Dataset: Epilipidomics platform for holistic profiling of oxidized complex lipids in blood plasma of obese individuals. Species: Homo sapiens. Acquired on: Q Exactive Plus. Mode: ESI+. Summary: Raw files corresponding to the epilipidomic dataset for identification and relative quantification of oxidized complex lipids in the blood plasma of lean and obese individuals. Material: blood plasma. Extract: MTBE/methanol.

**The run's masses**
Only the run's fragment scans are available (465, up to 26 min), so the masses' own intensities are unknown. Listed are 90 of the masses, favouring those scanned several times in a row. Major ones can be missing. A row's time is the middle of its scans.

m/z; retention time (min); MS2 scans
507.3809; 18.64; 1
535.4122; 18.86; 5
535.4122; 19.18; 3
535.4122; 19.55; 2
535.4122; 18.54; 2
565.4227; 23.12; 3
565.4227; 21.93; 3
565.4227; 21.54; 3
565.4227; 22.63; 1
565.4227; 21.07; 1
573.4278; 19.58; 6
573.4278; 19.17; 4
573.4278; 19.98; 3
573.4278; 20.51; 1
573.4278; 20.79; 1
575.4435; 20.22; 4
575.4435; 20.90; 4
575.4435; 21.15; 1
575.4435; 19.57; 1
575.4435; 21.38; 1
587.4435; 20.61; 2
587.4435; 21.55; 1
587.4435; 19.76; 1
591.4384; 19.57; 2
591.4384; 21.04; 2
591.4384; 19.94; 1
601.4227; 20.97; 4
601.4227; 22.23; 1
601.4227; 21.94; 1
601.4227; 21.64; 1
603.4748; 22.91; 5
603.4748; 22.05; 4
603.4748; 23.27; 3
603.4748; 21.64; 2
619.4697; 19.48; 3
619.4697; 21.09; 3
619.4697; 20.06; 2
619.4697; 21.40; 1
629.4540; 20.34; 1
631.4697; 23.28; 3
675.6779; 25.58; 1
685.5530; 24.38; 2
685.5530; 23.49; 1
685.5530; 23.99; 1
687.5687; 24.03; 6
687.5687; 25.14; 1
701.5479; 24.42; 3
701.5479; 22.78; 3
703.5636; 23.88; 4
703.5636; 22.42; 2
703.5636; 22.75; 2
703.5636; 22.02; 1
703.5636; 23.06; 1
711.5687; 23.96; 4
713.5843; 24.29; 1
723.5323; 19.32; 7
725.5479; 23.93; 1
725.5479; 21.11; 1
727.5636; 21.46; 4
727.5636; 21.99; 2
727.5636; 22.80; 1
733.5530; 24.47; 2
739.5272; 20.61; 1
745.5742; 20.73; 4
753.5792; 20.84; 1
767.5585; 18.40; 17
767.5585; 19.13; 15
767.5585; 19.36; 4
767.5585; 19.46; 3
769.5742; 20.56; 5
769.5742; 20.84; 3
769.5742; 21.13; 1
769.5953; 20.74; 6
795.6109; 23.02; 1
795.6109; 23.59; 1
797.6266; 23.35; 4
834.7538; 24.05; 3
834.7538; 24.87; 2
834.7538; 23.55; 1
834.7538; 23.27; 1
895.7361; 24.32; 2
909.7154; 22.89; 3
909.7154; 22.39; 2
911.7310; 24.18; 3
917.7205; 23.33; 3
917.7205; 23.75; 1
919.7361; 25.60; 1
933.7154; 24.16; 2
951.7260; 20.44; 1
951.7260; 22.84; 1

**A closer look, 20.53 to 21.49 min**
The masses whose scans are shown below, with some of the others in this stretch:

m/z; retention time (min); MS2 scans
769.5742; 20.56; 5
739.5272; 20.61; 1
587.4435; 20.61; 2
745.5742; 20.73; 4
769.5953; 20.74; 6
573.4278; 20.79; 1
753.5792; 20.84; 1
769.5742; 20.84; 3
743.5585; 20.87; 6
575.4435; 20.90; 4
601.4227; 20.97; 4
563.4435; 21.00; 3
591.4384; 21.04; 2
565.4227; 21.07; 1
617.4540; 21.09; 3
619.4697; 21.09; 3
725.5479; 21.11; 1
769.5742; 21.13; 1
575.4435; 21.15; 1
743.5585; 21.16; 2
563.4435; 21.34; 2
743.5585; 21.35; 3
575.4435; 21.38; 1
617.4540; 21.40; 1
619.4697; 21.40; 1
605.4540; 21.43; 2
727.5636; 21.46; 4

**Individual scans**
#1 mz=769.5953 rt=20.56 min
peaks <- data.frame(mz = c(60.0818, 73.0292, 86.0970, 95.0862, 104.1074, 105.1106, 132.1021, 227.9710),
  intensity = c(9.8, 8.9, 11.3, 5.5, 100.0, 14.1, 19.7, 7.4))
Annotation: Small ions: 132.1021 C6H14NO2+, 104.1074 C5H14NO+, 95.0862 C7H11+, 86.0970 C5H12N+. Often a marker: 104.1074 (choline); isomers are possible.

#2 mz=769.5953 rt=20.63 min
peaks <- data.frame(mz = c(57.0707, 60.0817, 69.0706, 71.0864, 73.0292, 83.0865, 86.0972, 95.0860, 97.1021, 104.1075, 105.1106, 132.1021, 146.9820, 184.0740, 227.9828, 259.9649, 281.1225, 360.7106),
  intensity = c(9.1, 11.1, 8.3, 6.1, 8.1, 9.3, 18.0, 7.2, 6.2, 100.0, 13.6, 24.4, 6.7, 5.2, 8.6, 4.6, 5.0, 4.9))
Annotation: Small ions: 132.1021 C6H14NO2+, 104.1075 C5H14NO+, 97.1021 C7H13+, 95.0860 C7H11+, 86.0972 C5H12N+, 69.0706 C5H9+. Often a marker: 104.1075 (choline); isomers are possible.

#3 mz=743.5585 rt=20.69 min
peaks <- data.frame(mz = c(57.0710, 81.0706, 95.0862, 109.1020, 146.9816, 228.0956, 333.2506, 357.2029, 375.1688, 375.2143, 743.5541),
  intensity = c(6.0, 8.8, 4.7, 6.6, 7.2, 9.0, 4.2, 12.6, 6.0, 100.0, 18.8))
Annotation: Small ions: 109.1020 C8H13+, 81.0706 C6H9+.

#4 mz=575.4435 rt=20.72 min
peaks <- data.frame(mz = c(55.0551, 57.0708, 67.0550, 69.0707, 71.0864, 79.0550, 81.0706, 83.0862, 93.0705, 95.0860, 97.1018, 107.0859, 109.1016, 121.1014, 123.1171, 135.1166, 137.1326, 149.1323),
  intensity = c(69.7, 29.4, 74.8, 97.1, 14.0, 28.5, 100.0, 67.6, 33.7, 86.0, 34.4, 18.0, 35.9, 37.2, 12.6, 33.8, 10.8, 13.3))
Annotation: Small ions: 137.1326 C10H17+, 123.1171 C9H15+, 121.1014 C9H13+, 109.1016 C8H13+, 107.0859 C8H11+, 97.1018 C7H13+, 95.0860 C7H11+, 93.0705 C7H9+, 83.0862 C6H11+, 81.0706 C6H9+, 79.0550 C6H7+.

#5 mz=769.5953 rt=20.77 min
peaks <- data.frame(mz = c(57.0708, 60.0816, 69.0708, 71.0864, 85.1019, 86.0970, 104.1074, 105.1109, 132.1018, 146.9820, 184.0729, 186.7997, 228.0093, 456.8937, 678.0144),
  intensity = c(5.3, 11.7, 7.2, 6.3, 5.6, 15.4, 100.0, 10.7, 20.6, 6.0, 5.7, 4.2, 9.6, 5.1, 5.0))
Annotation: Small ions: 104.1074 C5H14NO+, 86.0970 C5H12N+, 85.1019 C6H13+. Often a marker: 104.1074 (choline); isomers are possible.

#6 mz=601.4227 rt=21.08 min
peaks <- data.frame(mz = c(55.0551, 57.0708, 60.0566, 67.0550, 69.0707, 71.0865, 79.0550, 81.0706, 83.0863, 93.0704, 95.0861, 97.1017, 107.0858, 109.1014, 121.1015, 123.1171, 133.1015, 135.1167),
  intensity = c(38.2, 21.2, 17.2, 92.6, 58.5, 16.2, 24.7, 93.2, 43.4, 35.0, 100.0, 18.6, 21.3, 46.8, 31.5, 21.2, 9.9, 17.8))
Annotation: Small ions: 133.1015 C10H13+, 123.1171 C9H15+, 121.1015 C9H13+, 109.1014 C8H13+, 107.0858 C8H11+, 97.1017 C7H13+, 95.0861 C7H11+, 93.0704 C7H9+, 83.0863 C6H11+, 81.0706 C6H9+, 79.0550 C6H7+.

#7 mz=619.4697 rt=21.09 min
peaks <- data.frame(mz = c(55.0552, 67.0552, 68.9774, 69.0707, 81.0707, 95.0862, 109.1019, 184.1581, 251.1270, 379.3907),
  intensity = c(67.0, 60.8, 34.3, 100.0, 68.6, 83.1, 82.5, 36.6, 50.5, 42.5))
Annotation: A weak lead: PA O-31:1, C34H67O7P, [M+H]+. This scan alone may not settle the call.
Peak assignments:
109.1019 = C8H13+
95.0862 = C7H11+
81.0707 = C6H9+
69.0707 = C5H9+
67.0552 = C5H7+
55.0552 = C4H7+

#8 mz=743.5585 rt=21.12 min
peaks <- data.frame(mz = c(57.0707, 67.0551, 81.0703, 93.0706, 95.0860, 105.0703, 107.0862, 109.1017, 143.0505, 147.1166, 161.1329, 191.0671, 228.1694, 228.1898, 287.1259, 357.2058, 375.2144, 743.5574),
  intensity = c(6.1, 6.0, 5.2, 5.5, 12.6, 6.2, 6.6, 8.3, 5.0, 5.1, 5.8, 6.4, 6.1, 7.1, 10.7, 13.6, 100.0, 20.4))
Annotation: Small ions: 161.1329 C12H17+, 109.1017 C8H13+, 107.0862 C8H11+, 105.0703 C8H9+, 95.0860 C7H11+, 93.0706 C7H9+, 81.0703 C6H9+.

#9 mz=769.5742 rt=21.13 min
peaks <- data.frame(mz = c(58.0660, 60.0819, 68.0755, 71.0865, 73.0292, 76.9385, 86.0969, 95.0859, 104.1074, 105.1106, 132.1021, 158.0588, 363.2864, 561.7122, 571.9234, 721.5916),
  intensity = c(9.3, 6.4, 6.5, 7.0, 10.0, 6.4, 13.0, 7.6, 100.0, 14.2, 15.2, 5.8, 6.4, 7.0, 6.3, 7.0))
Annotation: Small ions: 132.1021 C6H14NO2+, 104.1074 C5H14NO+, 95.0859 C7H11+, 86.0969 C5H12N+. Often a marker: 104.1074 (choline); isomers are possible.

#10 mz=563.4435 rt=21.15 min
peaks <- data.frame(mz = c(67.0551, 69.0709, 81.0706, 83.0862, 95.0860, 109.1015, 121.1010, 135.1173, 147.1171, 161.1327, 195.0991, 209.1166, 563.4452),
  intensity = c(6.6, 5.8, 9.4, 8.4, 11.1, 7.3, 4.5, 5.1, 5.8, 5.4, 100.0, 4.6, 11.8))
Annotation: Ion formula probably C36H60NaO3+. Class: Steroids and steroid derivatives.
Peak assignments:
563.4452 = precursor
209.1166 = C10H18NaO3+
195.0991 = C9H16NaO3+
161.1327 = C12H17+
147.1171 = C11H15+
135.1173 = C10H15+
121.1010 = C9H13+
109.1015 = C8H13+
95.0860 = C7H11+
83.0862 = C6H11+
81.0706 = C6H9+
69.0709 = C5H9+
67.0551 = C5H7+
Chance of each structure for C36H60O3 [M+Na]+:
CC(C)CCCC(C)C1CCC2C3CC=C4CC(OC(=O)CCCCCCCC=O)CCC4(C)C3CCC12C, p=0.34
CC(=O)CCCCCCC(=O)OC1CCC2(C)C(=CCC3C2CCC2(C)C(C(C)CCCC(C)C)CCC32)C1, p=0.07
other, p=0.59

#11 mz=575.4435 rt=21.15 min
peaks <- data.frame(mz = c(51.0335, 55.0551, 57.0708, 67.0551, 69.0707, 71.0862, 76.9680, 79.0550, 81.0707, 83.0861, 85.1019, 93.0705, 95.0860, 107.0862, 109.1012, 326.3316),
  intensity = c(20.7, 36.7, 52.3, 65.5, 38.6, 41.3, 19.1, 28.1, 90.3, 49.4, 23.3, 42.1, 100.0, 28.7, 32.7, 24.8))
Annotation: Small ions: 109.1012 C8H13+, 107.0862 C8H11+, 95.0860 C7H11+, 93.0705 C7H9+, 85.1019 C6H13+, 83.0861 C6H11+, 81.0707 C6H9+, 79.0550 C6H7+, 71.0862 C5H11+.

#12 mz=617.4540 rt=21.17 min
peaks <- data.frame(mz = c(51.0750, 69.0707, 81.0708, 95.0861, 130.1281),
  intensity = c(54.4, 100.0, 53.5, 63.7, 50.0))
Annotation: Ion formula probably C34H66O7P+. This scan alone may not settle the call.
Peak assignments:
95.0861 = C7H11+
81.0708 = C6H9+
69.0707 = C5H9+

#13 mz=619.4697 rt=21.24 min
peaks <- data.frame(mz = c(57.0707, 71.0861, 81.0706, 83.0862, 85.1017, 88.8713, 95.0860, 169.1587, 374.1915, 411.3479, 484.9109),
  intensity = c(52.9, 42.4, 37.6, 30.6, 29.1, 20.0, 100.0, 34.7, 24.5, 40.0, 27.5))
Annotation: Small ions: 95.0860 C7H11+, 85.1017 C6H13+, 83.0862 C6H11+, 81.0706 C6H9+, 71.0861 C5H11+.

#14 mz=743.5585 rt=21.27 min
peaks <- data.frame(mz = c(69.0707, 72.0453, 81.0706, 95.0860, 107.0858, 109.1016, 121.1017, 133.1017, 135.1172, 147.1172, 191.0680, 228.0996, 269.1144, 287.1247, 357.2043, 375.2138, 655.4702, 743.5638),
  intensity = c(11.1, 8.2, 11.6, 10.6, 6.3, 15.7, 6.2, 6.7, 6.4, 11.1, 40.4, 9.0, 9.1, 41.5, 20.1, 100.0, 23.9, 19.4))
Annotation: Ion formula probably C47H76NaO5+.

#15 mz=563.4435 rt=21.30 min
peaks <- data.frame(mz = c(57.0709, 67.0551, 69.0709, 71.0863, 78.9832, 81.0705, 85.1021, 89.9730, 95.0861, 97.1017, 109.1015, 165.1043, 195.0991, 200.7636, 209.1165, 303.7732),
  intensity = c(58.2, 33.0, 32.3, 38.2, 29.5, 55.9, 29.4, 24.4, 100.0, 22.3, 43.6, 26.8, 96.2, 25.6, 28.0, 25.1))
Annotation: Ion C36H60NaO3+, likely [M+Na]+ of C36H60O3; structure open. Class: Steroids and steroid derivatives. This scan alone may not settle the call.
Peak assignments:
209.1165 = C10H18NaO3+
195.0991 = C9H16NaO3+
109.1015 = C8H13+
97.1017 = C7H13+
95.0861 = C7H11+
85.1021 = C6H13+
81.0705 = C6H9+
71.0863 = C5H11+
69.0709 = C5H9+
67.0551 = C5H7+
57.0709 = C4H9+
Chance of each structure for C36H60O3 [M+Na]+:
CC(=O)CCCCCCC(=O)OC1CCC2(C)C(=CCC3C2CCC2(C)C(C(C)CCCC(C)C)CCC32)C1, p=0.12
CC(C)CCCC(C)C1CCC2C3CC=C4CC(OC(=O)CCCCCCCC=O)CCC4(C)C3CCC12C, p=0.11
other, p=0.77

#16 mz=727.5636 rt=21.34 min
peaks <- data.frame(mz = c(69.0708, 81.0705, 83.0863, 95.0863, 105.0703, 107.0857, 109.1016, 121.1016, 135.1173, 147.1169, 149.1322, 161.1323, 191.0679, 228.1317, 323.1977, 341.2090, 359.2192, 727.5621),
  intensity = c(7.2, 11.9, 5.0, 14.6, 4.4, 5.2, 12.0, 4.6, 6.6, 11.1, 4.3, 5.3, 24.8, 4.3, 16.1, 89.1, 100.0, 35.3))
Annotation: Ion formula probably C47H76NaO4+.

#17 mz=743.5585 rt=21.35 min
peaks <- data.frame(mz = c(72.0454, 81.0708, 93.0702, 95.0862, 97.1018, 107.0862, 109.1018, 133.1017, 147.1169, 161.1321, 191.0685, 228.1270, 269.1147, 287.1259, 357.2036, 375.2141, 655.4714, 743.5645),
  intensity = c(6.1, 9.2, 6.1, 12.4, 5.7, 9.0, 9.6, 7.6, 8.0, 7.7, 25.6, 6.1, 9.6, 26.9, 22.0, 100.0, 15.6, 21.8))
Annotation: Ion formula probably C47H76NaO5+.

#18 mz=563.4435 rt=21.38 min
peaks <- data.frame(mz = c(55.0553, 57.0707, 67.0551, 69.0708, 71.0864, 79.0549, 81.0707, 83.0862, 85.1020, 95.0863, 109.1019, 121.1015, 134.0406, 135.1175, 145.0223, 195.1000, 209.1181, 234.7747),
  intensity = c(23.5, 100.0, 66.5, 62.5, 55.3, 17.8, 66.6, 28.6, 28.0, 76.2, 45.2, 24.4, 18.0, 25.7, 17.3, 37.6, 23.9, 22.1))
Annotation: Ion C36H60NaO3+, likely [M+Na]+ of C36H60O3; structure open. This scan alone may not settle the call.
Peak assignments:
209.1181 = C12H17O3+
195.1000 = C9H16NaO3+
135.1175 = C10H15+
121.1015 = C9H13+
109.1019 = C8H13+
95.0863 = C7H11+
85.1020 = C6H13+
83.0862 = C6H11+
81.0707 = C6H9+
79.0549 = C6H7+
71.0864 = C5H11+
69.0708 = C5H9+
67.0551 = C5H7+
57.0707 = C4H9+
55.0553 = C4H7+
Chance of each structure for C36H60O3 [M+Na]+:
CC(=O)CCCCCCC(=O)OC1CCC2(C)C(=CCC3C2CCC2(C)C(C(C)CCCC(C)C)CCC32)C1, p=0.12
CC(C)CCCC(C)C1CCC2C3CC=C4CC(OC(=O)CCCCCCCC=O)CCC4(C)C3CCC12C, p=0.11
other, p=0.77

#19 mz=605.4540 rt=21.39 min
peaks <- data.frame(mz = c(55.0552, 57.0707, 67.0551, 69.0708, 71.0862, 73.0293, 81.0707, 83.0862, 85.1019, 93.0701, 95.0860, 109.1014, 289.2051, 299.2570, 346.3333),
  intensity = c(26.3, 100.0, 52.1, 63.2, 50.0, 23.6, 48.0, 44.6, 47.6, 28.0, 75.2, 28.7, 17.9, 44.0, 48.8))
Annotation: Small ions: 109.1014 C8H13+, 95.0860 C7H11+, 93.0701 C7H9+, 85.1019 C6H13+, 83.0862 C6H11+, 71.0862 C5H11+.

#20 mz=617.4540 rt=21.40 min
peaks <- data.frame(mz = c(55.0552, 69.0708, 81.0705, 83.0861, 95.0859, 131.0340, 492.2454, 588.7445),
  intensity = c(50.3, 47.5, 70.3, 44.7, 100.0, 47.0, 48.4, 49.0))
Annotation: A weak lead: PA 31:0, C34H67O8P, [M+H-H2O]+. This scan alone may not settle the call.
Peak assignments:
131.0340 = C5H7O4+
95.0859 = C7H11+
83.0861 = C6H11+
81.0705 = C6H9+
69.0708 = C5H9+
55.0552 = C4H7+

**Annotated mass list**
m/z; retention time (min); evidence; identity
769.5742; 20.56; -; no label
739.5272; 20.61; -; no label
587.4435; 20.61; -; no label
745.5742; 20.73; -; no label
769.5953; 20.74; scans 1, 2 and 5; no label
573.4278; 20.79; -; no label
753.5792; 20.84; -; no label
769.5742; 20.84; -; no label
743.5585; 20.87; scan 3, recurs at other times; no label (perhaps background, or a peak's tail)
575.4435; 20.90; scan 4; no label
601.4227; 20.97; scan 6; no label
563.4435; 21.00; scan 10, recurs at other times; tentatively C36H60NaO3+ (perhaps background, or a peak's tail)
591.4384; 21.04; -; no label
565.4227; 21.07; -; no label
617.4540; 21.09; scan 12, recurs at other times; tentatively C34H66O7P+ (perhaps background, or a peak's tail)
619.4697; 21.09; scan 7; tentatively PA O-31:1, C34H67O7P [M+H]+
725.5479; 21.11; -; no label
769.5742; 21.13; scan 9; no label
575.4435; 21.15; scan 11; no label
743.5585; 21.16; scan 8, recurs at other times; no label (perhaps background, or a peak's tail)
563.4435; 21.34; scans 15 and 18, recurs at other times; probably C36H60O3 [M+Na]+ (perhaps background, or a peak's tail)
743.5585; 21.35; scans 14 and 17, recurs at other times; tentatively C47H76NaO5+ (perhaps background, or a peak's tail)
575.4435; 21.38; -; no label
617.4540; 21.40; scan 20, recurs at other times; tentatively PA 31:0, C34H67O8P [M+H-H2O]+ (perhaps background, or a peak's tail)
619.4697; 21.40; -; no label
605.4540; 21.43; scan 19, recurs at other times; no label (perhaps background, or a peak's tail)
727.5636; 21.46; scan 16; tentatively C47H76NaO4+